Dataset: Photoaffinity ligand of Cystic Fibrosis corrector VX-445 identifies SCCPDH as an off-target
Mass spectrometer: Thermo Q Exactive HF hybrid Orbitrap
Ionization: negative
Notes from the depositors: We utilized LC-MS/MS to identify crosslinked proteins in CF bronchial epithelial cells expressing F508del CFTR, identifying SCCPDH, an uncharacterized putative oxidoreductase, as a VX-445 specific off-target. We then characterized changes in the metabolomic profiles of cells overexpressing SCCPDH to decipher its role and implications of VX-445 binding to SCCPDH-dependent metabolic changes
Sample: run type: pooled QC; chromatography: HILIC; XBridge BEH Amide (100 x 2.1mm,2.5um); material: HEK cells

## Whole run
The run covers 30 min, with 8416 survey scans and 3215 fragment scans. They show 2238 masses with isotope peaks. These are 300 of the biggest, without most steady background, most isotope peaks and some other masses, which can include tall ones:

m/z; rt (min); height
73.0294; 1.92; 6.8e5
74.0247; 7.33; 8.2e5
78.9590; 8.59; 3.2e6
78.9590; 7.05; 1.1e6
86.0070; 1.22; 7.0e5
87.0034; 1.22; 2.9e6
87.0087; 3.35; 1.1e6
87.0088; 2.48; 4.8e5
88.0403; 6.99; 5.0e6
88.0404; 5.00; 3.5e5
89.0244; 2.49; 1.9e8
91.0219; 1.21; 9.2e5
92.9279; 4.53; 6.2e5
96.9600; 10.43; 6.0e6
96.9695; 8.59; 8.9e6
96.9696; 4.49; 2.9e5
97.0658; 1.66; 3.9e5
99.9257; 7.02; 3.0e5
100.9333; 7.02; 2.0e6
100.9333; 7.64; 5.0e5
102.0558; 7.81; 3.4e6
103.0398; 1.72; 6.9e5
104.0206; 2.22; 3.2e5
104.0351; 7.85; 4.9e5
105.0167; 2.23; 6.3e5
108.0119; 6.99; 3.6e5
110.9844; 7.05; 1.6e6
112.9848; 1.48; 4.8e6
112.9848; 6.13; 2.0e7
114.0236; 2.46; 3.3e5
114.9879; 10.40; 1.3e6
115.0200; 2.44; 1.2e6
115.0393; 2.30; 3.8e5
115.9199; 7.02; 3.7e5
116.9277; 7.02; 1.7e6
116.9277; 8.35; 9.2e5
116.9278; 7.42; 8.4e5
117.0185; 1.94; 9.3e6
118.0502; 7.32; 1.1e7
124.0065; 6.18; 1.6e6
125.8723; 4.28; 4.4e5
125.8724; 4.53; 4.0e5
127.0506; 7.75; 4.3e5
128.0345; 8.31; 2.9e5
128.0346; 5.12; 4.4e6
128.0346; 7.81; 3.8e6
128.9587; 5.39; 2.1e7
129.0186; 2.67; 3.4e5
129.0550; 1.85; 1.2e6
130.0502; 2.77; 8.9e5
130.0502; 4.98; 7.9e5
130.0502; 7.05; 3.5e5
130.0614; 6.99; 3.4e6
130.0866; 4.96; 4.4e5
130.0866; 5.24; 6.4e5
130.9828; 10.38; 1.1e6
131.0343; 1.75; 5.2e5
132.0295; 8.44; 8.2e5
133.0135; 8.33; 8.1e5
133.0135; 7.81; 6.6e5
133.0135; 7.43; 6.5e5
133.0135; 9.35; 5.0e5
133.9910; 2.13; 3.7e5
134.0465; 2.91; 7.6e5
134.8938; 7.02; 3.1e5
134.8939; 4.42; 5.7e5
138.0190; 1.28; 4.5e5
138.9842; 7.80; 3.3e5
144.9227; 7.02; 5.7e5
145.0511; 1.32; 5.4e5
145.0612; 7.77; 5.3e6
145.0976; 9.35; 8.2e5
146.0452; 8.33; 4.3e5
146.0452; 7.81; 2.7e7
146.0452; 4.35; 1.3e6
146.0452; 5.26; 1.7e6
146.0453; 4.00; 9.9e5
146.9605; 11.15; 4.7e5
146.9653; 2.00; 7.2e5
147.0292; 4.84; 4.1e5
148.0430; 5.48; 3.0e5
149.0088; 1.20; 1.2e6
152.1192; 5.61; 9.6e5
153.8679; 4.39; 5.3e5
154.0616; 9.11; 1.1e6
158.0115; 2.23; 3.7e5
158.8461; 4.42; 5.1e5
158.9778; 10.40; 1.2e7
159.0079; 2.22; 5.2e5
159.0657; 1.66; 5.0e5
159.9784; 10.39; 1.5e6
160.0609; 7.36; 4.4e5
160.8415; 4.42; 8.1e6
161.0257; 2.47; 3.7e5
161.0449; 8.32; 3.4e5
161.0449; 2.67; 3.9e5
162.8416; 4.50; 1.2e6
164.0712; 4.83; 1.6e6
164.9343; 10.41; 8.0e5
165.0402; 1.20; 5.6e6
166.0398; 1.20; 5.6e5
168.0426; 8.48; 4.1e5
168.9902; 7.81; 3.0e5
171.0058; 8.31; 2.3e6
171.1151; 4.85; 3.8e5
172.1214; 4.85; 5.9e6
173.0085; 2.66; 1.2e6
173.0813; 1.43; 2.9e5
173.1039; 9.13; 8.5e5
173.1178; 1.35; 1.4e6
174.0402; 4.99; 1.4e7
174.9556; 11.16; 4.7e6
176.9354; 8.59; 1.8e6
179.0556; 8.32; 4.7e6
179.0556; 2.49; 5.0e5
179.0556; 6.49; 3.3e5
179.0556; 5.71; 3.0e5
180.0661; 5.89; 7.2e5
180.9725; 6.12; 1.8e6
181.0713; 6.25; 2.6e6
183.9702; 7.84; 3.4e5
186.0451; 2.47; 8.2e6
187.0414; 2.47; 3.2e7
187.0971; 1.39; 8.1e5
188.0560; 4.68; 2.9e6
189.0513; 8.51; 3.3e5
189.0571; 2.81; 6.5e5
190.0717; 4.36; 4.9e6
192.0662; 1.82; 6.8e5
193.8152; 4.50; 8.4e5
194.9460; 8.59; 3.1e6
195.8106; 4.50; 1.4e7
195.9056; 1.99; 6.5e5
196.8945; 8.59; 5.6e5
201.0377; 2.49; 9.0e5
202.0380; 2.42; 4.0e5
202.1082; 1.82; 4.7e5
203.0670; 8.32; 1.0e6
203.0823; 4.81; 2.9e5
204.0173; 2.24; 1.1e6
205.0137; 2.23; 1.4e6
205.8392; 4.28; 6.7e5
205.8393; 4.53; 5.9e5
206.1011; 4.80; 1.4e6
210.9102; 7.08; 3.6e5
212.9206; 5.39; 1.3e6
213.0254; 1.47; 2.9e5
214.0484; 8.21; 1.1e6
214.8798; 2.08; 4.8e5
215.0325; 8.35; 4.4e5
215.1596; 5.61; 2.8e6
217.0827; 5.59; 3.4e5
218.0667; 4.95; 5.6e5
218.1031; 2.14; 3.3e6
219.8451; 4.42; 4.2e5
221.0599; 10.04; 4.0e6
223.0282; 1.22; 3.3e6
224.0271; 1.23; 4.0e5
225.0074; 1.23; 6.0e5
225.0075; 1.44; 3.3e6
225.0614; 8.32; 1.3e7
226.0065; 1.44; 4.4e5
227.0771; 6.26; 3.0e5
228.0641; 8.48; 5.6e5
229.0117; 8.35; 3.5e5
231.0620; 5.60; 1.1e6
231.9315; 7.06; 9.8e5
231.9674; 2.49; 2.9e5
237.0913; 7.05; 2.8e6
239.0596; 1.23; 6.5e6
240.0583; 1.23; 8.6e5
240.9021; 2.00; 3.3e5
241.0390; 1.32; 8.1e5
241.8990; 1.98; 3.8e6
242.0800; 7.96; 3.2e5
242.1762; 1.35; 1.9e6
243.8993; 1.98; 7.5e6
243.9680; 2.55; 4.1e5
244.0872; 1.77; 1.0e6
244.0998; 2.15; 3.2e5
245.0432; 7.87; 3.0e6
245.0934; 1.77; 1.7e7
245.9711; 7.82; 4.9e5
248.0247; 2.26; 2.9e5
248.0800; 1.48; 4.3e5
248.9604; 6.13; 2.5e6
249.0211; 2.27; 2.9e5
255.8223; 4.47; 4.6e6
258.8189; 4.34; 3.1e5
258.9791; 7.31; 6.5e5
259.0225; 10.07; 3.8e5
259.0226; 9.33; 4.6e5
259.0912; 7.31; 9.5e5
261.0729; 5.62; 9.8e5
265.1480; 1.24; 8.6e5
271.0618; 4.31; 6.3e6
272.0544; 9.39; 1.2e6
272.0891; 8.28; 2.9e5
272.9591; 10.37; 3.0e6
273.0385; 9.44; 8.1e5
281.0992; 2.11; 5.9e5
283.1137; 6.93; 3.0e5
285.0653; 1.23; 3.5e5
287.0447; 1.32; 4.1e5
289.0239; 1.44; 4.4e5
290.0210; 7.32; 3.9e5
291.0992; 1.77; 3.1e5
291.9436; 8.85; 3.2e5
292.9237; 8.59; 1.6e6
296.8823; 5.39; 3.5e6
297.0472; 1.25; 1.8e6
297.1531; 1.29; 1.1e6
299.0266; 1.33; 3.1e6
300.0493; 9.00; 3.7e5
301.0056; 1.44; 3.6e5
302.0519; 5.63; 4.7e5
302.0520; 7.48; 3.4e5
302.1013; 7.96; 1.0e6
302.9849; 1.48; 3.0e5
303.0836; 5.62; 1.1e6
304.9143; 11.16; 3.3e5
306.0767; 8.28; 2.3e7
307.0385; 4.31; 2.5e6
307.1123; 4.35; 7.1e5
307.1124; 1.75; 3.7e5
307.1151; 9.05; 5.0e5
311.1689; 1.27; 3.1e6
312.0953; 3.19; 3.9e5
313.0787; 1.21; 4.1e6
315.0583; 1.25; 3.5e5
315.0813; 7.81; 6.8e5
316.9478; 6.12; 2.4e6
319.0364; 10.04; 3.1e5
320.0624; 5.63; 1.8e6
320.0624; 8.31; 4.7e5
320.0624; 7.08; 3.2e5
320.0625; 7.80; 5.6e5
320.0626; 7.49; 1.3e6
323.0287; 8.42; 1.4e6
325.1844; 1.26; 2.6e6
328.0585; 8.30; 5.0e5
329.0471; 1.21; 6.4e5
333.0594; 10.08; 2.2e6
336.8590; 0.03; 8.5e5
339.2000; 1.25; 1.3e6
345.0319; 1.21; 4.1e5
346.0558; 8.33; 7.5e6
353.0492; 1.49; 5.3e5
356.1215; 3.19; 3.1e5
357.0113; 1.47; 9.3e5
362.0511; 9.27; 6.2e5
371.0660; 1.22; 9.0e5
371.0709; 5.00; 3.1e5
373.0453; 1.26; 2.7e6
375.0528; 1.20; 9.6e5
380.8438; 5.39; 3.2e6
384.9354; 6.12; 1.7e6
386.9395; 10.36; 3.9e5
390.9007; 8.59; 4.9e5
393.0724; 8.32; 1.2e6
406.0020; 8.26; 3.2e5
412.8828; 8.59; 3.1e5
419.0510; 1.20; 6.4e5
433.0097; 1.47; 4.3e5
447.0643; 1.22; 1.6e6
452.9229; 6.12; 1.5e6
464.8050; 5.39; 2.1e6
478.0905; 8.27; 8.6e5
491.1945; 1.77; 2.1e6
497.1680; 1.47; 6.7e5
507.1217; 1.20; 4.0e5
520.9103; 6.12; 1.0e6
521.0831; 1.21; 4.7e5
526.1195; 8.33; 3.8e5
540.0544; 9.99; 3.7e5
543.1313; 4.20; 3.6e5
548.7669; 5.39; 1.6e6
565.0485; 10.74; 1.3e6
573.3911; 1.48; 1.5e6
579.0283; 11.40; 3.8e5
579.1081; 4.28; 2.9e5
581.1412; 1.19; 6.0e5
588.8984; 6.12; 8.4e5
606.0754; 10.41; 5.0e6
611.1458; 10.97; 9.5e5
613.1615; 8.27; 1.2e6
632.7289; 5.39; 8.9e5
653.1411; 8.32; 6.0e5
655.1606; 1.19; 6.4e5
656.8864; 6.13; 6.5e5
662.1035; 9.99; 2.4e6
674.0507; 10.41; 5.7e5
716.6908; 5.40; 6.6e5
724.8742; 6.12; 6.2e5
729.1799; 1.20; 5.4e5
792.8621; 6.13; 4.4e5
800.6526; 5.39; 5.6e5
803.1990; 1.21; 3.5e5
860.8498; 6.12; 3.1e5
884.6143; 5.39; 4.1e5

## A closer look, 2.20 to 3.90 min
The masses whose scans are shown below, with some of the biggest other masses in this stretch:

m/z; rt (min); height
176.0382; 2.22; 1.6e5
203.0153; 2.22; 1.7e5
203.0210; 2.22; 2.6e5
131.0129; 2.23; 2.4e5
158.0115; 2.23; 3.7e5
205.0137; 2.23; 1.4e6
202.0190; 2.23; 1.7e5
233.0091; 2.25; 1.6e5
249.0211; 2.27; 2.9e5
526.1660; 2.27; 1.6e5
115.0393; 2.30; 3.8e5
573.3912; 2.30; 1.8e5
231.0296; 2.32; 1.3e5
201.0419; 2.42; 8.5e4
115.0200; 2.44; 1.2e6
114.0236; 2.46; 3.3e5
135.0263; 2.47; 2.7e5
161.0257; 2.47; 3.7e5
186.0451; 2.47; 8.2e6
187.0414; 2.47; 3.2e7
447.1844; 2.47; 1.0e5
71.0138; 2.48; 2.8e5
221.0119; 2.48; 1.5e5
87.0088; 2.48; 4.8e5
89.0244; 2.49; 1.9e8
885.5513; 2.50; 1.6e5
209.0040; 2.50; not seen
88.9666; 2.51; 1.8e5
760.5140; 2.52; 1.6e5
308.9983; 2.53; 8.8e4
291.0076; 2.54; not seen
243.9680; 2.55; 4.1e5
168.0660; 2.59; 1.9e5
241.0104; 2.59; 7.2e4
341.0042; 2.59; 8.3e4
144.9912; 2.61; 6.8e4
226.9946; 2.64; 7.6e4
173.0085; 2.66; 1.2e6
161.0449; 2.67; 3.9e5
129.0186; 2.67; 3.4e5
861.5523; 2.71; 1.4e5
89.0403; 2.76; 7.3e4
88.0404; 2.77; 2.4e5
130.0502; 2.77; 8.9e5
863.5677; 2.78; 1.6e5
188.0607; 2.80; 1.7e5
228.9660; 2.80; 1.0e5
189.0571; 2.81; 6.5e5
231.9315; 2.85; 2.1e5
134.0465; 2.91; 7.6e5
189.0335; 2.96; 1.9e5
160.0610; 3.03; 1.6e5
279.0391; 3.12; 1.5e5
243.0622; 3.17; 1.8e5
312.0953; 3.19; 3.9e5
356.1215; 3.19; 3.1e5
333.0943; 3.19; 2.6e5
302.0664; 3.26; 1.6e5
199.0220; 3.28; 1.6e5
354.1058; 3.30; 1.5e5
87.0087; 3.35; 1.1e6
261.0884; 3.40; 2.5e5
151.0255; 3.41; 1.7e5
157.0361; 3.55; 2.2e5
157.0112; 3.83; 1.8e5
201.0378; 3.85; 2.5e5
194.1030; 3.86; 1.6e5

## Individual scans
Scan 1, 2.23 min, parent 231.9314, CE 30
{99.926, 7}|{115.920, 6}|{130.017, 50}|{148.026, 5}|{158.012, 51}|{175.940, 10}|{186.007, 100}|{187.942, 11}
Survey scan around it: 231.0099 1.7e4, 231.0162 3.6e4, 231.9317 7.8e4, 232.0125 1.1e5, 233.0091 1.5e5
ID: Reads as inorganic or metal-containing ion. This scan alone may not settle the call. Estimated probability 0.78. The spectrum may be mixed.

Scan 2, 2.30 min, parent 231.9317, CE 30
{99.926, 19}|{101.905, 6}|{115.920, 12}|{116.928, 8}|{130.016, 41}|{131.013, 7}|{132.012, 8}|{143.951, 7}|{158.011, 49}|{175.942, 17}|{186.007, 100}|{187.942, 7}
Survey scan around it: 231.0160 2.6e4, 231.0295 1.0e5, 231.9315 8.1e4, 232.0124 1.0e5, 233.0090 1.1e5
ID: Reads as inorganic or metal-containing ion. This scan alone may not settle the call. Estimated probability 0.78. The spectrum may be mixed.

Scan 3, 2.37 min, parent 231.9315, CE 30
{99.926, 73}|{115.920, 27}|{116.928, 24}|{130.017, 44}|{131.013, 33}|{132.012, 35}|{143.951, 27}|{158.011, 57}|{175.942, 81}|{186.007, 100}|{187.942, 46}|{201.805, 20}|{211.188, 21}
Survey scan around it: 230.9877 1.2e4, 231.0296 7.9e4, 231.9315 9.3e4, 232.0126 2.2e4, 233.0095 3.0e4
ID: Reads as inorganic or metal-containing ion. This scan alone may not settle the call. Estimated probability 0.78.

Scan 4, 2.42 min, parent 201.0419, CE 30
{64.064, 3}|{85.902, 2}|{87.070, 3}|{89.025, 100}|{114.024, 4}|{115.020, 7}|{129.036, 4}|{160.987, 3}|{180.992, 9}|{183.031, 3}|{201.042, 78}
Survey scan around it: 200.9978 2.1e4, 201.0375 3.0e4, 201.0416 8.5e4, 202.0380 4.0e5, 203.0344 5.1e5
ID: Candidate ion formulas, none certain: C8H9O6- 0.59. If right, neutral C8H10O6, [M-H]-. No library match.

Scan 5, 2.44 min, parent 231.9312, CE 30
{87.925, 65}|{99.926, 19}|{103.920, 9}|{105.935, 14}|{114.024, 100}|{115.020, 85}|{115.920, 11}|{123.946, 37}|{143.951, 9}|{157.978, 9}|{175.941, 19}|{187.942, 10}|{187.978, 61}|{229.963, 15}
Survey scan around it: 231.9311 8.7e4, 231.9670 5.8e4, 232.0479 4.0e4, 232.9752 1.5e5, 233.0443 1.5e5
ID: Reads as inorganic or metal-containing ion. Estimated probability 0.80. The spectrum may be mixed.

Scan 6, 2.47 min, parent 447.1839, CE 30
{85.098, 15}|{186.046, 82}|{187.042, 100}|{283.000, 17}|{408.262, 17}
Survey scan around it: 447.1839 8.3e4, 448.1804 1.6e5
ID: Candidate ion formulas, none certain: C24H31O6S- 0.19. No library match.

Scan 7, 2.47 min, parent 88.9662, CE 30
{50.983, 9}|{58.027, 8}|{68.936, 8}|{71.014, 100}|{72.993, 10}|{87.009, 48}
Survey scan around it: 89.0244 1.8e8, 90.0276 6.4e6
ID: Formula: undetermined. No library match. The spectrum may be mixed.

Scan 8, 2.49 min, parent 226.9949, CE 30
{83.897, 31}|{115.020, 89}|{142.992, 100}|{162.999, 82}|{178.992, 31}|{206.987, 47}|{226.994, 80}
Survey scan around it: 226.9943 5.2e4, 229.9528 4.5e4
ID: Likely formula C5H3F7O2 ([M-H]-, ion C5H2F7O2-). Estimated probability 0.95.
Ranked candidates for C5H3F7O2 [M-H]-:
2,2,4,4,5,5,5-heptafluoropentanoic acid, O=C(O)C(F)(F)CC(F)(F)C(F)(F)F, p=0.42
3,3,4,4,5,5,5-heptafluoropentanoic acid, O=C(O)CC(F)(F)C(F)(F)C(F)(F)F, p=0.17
2,2,3,3,4,4,5-heptafluoropentanoic acid, O=C(O)C(F)(F)C(F)(F)C(F)(F)CF, p=0.04
other, p=0.37
Annotated peaks:
226.994 C5H2F7O2- (precursor)
206.987 C5HF6O2- loss of HF
178.992 C4HF6O- loss of CHFO
162.999 C4HF6- loss of CHFO2
142.992 C4F5- loss of CH2F2O2

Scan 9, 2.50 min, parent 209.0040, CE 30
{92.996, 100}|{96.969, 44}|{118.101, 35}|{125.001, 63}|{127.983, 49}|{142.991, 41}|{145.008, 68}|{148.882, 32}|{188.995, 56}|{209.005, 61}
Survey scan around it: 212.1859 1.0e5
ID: Best ion formula, uncertain: C5H3F6O2-. Estimated probability 0.52.
Ranked candidates for C5H4F6O2 [M-H]-:
4,4,4-trifluoro-3-(trifluoromethyl)butanoic acid, O=C(O)CC(C(F)(F)F)C(F)(F)F, p=0.13
2,2,4,4,5,5-hexafluoropentanoic acid, O=C(O)C(F)(F)CC(F)(F)C(F)F, p=0.04
other, p=0.83
Annotated peaks:
209.005 C5H3F6O2- (precursor)
145.008 C4H2F5- loss of CHFO2
142.991 C4F5- loss of CH3FO2
125.001 C4HF4- loss of CH2F2O2
92.996 C3F3- loss of C2H3F3O2

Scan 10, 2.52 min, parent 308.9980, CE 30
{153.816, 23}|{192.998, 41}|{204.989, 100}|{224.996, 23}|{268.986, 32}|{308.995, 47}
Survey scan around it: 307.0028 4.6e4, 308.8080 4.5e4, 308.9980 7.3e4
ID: Best ion formula, uncertain: C12H3F6O3-. This scan alone may not settle the call. Estimated probability 0.83.
Ranked candidates for C12H4F6O3 [M-H]-:
Oc1c(-c2c(F)c(O)c(F)c(F)c2F)cc(F)c(F)c1O, p=0.08
Oc1c(F)cc(-c2c(F)c(F)c(O)c(F)c2F)c(F)c1O, p=0.06
Oc1c(-c2c(F)c(F)c(O)c(F)c2F)cc(F)c(F)c1O, p=0.06
Oc1c(F)cc(-c2c(O)c(F)c(F)c(F)c2F)c(F)c1O, p=0.05
other, p=0.75

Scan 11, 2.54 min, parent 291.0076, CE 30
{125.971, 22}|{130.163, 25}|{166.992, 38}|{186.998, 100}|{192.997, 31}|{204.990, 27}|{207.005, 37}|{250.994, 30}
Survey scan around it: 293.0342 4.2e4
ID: Candidate ion formulas, none certain: C10H6F3N2O3S- 0.61. If right, neutral C10H7F3N2O3S, [M-H]-. Under C10H6F3N2O3S-: fragment formulas: 207.005 C6H5F2N2O2S-, 192.997 C9H5O3S-. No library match.

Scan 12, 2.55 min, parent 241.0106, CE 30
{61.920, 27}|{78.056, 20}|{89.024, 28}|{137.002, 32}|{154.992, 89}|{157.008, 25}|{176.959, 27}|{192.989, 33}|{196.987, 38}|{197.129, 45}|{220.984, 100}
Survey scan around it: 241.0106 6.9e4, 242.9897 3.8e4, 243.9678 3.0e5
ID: Best ion formula, uncertain: C6H4F7O2-.

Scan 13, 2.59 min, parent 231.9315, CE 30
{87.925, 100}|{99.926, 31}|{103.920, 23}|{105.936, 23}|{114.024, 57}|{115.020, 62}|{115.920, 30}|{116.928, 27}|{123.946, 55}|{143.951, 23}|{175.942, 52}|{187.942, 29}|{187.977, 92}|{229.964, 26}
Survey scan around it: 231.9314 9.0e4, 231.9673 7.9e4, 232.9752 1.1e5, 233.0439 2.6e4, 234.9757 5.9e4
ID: Reads as inorganic or metal-containing ion. Estimated probability 0.80.

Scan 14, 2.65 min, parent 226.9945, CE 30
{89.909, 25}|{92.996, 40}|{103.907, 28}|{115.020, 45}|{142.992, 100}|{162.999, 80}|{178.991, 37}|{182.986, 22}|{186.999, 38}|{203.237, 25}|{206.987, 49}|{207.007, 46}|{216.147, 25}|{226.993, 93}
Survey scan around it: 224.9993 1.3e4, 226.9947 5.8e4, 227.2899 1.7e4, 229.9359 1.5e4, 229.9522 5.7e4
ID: Best ion formula, uncertain: C5H2F7O2-. Estimated probability 0.61.
Annotated peaks:
226.993 C5H2F7O2- (precursor)
206.987 C5HF6O2- loss of HF
162.999 C4HF6- loss of CHFO2
142.992 C4F5- loss of CH2F2O2
92.996 C3F3- loss of C2H2F4O2

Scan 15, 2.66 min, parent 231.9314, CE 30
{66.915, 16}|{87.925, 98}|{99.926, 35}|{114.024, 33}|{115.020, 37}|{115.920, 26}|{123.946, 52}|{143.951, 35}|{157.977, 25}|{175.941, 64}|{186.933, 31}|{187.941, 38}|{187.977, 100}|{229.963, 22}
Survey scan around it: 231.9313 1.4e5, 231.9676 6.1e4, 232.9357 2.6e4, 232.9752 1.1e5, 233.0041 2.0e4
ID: Reads as inorganic or metal-containing ion. Estimated probability 0.80.

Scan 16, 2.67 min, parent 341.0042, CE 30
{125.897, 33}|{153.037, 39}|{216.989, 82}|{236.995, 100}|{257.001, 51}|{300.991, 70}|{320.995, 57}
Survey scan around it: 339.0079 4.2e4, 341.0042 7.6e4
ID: Reads as metal adduct ion. Estimated probability 0.52.

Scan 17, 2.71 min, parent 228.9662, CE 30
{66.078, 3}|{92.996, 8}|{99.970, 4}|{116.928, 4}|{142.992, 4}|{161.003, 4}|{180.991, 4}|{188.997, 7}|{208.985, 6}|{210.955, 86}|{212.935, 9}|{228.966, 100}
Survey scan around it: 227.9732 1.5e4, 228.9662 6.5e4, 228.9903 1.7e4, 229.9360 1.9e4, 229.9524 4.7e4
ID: Reads as inorganic or metal-containing ion. Estimated probability 0.80.

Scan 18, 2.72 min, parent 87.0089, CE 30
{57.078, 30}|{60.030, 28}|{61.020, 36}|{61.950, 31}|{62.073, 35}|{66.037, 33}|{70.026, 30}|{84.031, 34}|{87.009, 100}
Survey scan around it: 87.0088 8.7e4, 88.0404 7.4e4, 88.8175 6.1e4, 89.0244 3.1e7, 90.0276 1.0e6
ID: Best ion formula, uncertain: C3H3O3-. Some main peaks are unassigned, so the spectrum may be mixed.

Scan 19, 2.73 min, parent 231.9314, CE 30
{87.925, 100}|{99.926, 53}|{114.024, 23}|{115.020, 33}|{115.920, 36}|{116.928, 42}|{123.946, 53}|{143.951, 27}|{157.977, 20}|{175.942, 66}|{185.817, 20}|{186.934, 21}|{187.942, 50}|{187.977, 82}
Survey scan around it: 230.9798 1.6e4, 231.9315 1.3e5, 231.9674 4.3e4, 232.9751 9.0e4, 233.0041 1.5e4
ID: Reads as inorganic or metal-containing ion. Estimated probability 0.80.

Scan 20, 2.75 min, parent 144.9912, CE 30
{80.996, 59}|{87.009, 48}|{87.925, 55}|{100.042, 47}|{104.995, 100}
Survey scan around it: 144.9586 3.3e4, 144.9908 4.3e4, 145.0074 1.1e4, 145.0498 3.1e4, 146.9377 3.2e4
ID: [M-H]- of C3H2F4O2; best candidate, uncertain: Flupropanate, O=C(O)C(F)(F)C(F)F. Estimated probability 0.57. The spectrum may be mixed.
Ranked candidates for C3H2F4O2 [M-H]-:
Flupropanate, O=C(O)C(F)(F)C(F)F, p=0.57
other, p=0.43
Annotated peaks:
80.996 C2F3- loss of CHFO2

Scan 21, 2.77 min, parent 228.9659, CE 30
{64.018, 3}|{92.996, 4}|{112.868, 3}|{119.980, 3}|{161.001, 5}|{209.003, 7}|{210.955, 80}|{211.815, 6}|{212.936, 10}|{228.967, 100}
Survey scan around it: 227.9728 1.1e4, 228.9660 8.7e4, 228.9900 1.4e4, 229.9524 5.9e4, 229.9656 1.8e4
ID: Reads as inorganic or metal-containing ion. Estimated probability 0.80.

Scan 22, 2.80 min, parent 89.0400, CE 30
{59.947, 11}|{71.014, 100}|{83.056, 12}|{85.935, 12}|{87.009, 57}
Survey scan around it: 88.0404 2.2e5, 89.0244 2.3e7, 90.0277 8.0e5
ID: Formula: undetermined. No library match. The spectrum may be mixed.

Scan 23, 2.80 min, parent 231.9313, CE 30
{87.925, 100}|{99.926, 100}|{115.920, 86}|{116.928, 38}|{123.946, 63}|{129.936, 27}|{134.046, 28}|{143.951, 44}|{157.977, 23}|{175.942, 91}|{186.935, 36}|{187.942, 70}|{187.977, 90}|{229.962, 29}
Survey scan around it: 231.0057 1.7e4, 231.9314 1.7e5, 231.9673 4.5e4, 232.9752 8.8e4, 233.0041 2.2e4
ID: Reads as inorganic or metal-containing ion. Estimated probability 0.80.

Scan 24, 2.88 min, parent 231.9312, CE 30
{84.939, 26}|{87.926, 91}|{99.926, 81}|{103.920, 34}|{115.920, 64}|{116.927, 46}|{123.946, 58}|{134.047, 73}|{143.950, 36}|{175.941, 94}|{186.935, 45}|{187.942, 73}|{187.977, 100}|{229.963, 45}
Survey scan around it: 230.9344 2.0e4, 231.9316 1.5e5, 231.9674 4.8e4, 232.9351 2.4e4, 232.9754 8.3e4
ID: Reads as inorganic or metal-containing ion. Estimated probability 0.80.

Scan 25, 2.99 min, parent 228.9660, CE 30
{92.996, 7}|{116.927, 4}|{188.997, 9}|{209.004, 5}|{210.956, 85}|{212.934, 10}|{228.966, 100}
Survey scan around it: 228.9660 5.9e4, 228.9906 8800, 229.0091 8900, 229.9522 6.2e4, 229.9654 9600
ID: Reads as inorganic or metal-containing ion. Estimated probability 0.80.

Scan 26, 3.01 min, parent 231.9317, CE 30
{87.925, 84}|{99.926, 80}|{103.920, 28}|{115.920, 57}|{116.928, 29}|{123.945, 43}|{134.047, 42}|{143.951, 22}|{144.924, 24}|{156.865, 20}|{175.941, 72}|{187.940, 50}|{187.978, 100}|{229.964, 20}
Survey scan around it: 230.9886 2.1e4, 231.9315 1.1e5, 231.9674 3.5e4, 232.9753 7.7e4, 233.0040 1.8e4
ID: Reads as inorganic or metal-containing ion. Estimated probability 0.80.

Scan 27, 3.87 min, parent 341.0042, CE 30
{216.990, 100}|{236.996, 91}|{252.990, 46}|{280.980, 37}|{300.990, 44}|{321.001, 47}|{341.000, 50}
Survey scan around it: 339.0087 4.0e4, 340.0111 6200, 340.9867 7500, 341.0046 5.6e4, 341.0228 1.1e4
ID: Reads as metal adduct ion. Estimated probability 0.52.

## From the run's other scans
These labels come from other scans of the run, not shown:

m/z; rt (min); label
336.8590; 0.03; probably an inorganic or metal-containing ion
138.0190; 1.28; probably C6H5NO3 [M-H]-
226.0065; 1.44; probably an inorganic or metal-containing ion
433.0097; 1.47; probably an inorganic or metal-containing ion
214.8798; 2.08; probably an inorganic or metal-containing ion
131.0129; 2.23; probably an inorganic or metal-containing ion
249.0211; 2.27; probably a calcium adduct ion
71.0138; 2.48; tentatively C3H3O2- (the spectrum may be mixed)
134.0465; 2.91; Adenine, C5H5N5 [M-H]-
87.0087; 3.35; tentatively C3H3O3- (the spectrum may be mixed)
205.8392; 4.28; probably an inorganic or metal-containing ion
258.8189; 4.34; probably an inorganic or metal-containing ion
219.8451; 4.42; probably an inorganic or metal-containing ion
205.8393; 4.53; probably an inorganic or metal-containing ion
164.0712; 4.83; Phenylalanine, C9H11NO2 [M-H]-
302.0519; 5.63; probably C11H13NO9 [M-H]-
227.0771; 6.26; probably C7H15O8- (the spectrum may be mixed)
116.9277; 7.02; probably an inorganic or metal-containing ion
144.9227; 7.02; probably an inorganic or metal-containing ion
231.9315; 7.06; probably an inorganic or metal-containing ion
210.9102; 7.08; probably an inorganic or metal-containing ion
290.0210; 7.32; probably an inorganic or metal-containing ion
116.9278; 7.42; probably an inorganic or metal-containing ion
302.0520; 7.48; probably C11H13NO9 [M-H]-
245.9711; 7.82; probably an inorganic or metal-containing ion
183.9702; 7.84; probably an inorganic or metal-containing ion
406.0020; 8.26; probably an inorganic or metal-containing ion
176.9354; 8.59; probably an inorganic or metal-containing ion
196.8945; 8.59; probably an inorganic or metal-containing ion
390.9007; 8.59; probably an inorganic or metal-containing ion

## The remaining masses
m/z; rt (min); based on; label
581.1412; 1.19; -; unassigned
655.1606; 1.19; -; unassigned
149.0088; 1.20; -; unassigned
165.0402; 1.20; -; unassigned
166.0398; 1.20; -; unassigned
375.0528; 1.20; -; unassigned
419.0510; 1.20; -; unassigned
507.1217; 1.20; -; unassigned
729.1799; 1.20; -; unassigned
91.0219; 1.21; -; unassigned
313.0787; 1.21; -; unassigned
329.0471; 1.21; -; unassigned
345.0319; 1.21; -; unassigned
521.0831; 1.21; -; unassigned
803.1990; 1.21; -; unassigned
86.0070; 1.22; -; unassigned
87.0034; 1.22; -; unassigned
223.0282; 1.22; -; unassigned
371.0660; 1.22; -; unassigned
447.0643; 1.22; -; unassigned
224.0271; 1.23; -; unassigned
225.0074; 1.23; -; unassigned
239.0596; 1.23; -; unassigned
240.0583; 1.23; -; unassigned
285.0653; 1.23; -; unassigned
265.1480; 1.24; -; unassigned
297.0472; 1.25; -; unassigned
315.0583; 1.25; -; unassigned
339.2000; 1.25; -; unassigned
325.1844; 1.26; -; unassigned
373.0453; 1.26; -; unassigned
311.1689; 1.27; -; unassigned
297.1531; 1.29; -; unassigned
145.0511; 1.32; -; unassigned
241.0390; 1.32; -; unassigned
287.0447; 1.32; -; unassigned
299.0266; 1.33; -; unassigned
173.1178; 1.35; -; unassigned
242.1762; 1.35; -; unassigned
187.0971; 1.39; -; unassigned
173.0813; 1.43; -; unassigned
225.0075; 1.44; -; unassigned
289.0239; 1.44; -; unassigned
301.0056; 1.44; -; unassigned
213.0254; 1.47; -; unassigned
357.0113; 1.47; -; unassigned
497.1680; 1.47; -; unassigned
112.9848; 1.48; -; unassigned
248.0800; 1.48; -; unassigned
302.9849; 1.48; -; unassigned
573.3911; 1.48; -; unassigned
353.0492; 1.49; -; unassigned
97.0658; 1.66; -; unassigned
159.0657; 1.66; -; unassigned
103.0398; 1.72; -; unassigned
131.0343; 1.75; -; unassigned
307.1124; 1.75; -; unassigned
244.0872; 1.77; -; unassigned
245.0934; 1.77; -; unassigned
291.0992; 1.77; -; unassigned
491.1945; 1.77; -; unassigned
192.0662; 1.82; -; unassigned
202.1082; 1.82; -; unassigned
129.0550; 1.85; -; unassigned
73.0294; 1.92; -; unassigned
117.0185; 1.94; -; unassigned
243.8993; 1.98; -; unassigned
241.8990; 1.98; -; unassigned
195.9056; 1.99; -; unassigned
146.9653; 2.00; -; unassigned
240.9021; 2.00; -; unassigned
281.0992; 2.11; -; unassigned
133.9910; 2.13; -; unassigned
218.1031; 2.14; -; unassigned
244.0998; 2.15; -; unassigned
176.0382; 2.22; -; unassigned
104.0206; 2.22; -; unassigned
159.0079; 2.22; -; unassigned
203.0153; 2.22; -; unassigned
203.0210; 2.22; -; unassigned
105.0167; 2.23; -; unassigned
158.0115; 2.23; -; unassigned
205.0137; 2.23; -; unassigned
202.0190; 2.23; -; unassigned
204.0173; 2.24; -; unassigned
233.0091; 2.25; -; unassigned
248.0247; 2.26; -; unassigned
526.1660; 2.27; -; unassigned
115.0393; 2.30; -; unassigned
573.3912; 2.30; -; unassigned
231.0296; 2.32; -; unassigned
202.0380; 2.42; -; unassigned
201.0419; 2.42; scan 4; unassigned
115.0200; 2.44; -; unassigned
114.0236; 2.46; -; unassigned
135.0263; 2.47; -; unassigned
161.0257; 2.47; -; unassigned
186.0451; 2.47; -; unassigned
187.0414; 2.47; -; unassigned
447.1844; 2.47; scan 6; unassigned
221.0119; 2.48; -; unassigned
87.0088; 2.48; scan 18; tentatively C3H3O3- (the spectrum may be mixed)
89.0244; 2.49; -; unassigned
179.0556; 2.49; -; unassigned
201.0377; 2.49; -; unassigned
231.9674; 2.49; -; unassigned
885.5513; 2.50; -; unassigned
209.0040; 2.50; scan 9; tentatively C5H3F6O2- (not in the survey scan, so doubtful)
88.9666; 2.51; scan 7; unassigned
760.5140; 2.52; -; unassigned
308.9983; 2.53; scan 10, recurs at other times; tentatively C12H3F6O3- (perhaps background, or a peak's tail)
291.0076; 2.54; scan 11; unassigned
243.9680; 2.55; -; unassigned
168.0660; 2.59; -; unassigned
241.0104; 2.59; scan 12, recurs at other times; tentatively C6H4F7O2- (perhaps background, or a peak's tail)
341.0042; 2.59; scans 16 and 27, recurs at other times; probably a metal adduct ion (perhaps background, or a peak's tail)
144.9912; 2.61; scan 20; tentatively Flupropanate, C3H2F4O2 [M-H]- (the spectrum may be mixed)
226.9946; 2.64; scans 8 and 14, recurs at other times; probably C5H3F7O2 [M-H]- (perhaps background, or a peak's tail)
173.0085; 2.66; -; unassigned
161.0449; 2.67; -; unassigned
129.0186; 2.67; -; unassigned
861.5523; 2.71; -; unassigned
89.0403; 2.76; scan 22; unassigned
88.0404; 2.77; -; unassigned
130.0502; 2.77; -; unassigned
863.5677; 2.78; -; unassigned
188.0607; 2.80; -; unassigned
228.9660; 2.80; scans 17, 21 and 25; probably an inorganic or metal-containing ion
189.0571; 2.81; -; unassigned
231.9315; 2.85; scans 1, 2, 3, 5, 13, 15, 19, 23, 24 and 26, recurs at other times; probably an inorganic or metal-containing ion (perhaps background, or a peak's tail)
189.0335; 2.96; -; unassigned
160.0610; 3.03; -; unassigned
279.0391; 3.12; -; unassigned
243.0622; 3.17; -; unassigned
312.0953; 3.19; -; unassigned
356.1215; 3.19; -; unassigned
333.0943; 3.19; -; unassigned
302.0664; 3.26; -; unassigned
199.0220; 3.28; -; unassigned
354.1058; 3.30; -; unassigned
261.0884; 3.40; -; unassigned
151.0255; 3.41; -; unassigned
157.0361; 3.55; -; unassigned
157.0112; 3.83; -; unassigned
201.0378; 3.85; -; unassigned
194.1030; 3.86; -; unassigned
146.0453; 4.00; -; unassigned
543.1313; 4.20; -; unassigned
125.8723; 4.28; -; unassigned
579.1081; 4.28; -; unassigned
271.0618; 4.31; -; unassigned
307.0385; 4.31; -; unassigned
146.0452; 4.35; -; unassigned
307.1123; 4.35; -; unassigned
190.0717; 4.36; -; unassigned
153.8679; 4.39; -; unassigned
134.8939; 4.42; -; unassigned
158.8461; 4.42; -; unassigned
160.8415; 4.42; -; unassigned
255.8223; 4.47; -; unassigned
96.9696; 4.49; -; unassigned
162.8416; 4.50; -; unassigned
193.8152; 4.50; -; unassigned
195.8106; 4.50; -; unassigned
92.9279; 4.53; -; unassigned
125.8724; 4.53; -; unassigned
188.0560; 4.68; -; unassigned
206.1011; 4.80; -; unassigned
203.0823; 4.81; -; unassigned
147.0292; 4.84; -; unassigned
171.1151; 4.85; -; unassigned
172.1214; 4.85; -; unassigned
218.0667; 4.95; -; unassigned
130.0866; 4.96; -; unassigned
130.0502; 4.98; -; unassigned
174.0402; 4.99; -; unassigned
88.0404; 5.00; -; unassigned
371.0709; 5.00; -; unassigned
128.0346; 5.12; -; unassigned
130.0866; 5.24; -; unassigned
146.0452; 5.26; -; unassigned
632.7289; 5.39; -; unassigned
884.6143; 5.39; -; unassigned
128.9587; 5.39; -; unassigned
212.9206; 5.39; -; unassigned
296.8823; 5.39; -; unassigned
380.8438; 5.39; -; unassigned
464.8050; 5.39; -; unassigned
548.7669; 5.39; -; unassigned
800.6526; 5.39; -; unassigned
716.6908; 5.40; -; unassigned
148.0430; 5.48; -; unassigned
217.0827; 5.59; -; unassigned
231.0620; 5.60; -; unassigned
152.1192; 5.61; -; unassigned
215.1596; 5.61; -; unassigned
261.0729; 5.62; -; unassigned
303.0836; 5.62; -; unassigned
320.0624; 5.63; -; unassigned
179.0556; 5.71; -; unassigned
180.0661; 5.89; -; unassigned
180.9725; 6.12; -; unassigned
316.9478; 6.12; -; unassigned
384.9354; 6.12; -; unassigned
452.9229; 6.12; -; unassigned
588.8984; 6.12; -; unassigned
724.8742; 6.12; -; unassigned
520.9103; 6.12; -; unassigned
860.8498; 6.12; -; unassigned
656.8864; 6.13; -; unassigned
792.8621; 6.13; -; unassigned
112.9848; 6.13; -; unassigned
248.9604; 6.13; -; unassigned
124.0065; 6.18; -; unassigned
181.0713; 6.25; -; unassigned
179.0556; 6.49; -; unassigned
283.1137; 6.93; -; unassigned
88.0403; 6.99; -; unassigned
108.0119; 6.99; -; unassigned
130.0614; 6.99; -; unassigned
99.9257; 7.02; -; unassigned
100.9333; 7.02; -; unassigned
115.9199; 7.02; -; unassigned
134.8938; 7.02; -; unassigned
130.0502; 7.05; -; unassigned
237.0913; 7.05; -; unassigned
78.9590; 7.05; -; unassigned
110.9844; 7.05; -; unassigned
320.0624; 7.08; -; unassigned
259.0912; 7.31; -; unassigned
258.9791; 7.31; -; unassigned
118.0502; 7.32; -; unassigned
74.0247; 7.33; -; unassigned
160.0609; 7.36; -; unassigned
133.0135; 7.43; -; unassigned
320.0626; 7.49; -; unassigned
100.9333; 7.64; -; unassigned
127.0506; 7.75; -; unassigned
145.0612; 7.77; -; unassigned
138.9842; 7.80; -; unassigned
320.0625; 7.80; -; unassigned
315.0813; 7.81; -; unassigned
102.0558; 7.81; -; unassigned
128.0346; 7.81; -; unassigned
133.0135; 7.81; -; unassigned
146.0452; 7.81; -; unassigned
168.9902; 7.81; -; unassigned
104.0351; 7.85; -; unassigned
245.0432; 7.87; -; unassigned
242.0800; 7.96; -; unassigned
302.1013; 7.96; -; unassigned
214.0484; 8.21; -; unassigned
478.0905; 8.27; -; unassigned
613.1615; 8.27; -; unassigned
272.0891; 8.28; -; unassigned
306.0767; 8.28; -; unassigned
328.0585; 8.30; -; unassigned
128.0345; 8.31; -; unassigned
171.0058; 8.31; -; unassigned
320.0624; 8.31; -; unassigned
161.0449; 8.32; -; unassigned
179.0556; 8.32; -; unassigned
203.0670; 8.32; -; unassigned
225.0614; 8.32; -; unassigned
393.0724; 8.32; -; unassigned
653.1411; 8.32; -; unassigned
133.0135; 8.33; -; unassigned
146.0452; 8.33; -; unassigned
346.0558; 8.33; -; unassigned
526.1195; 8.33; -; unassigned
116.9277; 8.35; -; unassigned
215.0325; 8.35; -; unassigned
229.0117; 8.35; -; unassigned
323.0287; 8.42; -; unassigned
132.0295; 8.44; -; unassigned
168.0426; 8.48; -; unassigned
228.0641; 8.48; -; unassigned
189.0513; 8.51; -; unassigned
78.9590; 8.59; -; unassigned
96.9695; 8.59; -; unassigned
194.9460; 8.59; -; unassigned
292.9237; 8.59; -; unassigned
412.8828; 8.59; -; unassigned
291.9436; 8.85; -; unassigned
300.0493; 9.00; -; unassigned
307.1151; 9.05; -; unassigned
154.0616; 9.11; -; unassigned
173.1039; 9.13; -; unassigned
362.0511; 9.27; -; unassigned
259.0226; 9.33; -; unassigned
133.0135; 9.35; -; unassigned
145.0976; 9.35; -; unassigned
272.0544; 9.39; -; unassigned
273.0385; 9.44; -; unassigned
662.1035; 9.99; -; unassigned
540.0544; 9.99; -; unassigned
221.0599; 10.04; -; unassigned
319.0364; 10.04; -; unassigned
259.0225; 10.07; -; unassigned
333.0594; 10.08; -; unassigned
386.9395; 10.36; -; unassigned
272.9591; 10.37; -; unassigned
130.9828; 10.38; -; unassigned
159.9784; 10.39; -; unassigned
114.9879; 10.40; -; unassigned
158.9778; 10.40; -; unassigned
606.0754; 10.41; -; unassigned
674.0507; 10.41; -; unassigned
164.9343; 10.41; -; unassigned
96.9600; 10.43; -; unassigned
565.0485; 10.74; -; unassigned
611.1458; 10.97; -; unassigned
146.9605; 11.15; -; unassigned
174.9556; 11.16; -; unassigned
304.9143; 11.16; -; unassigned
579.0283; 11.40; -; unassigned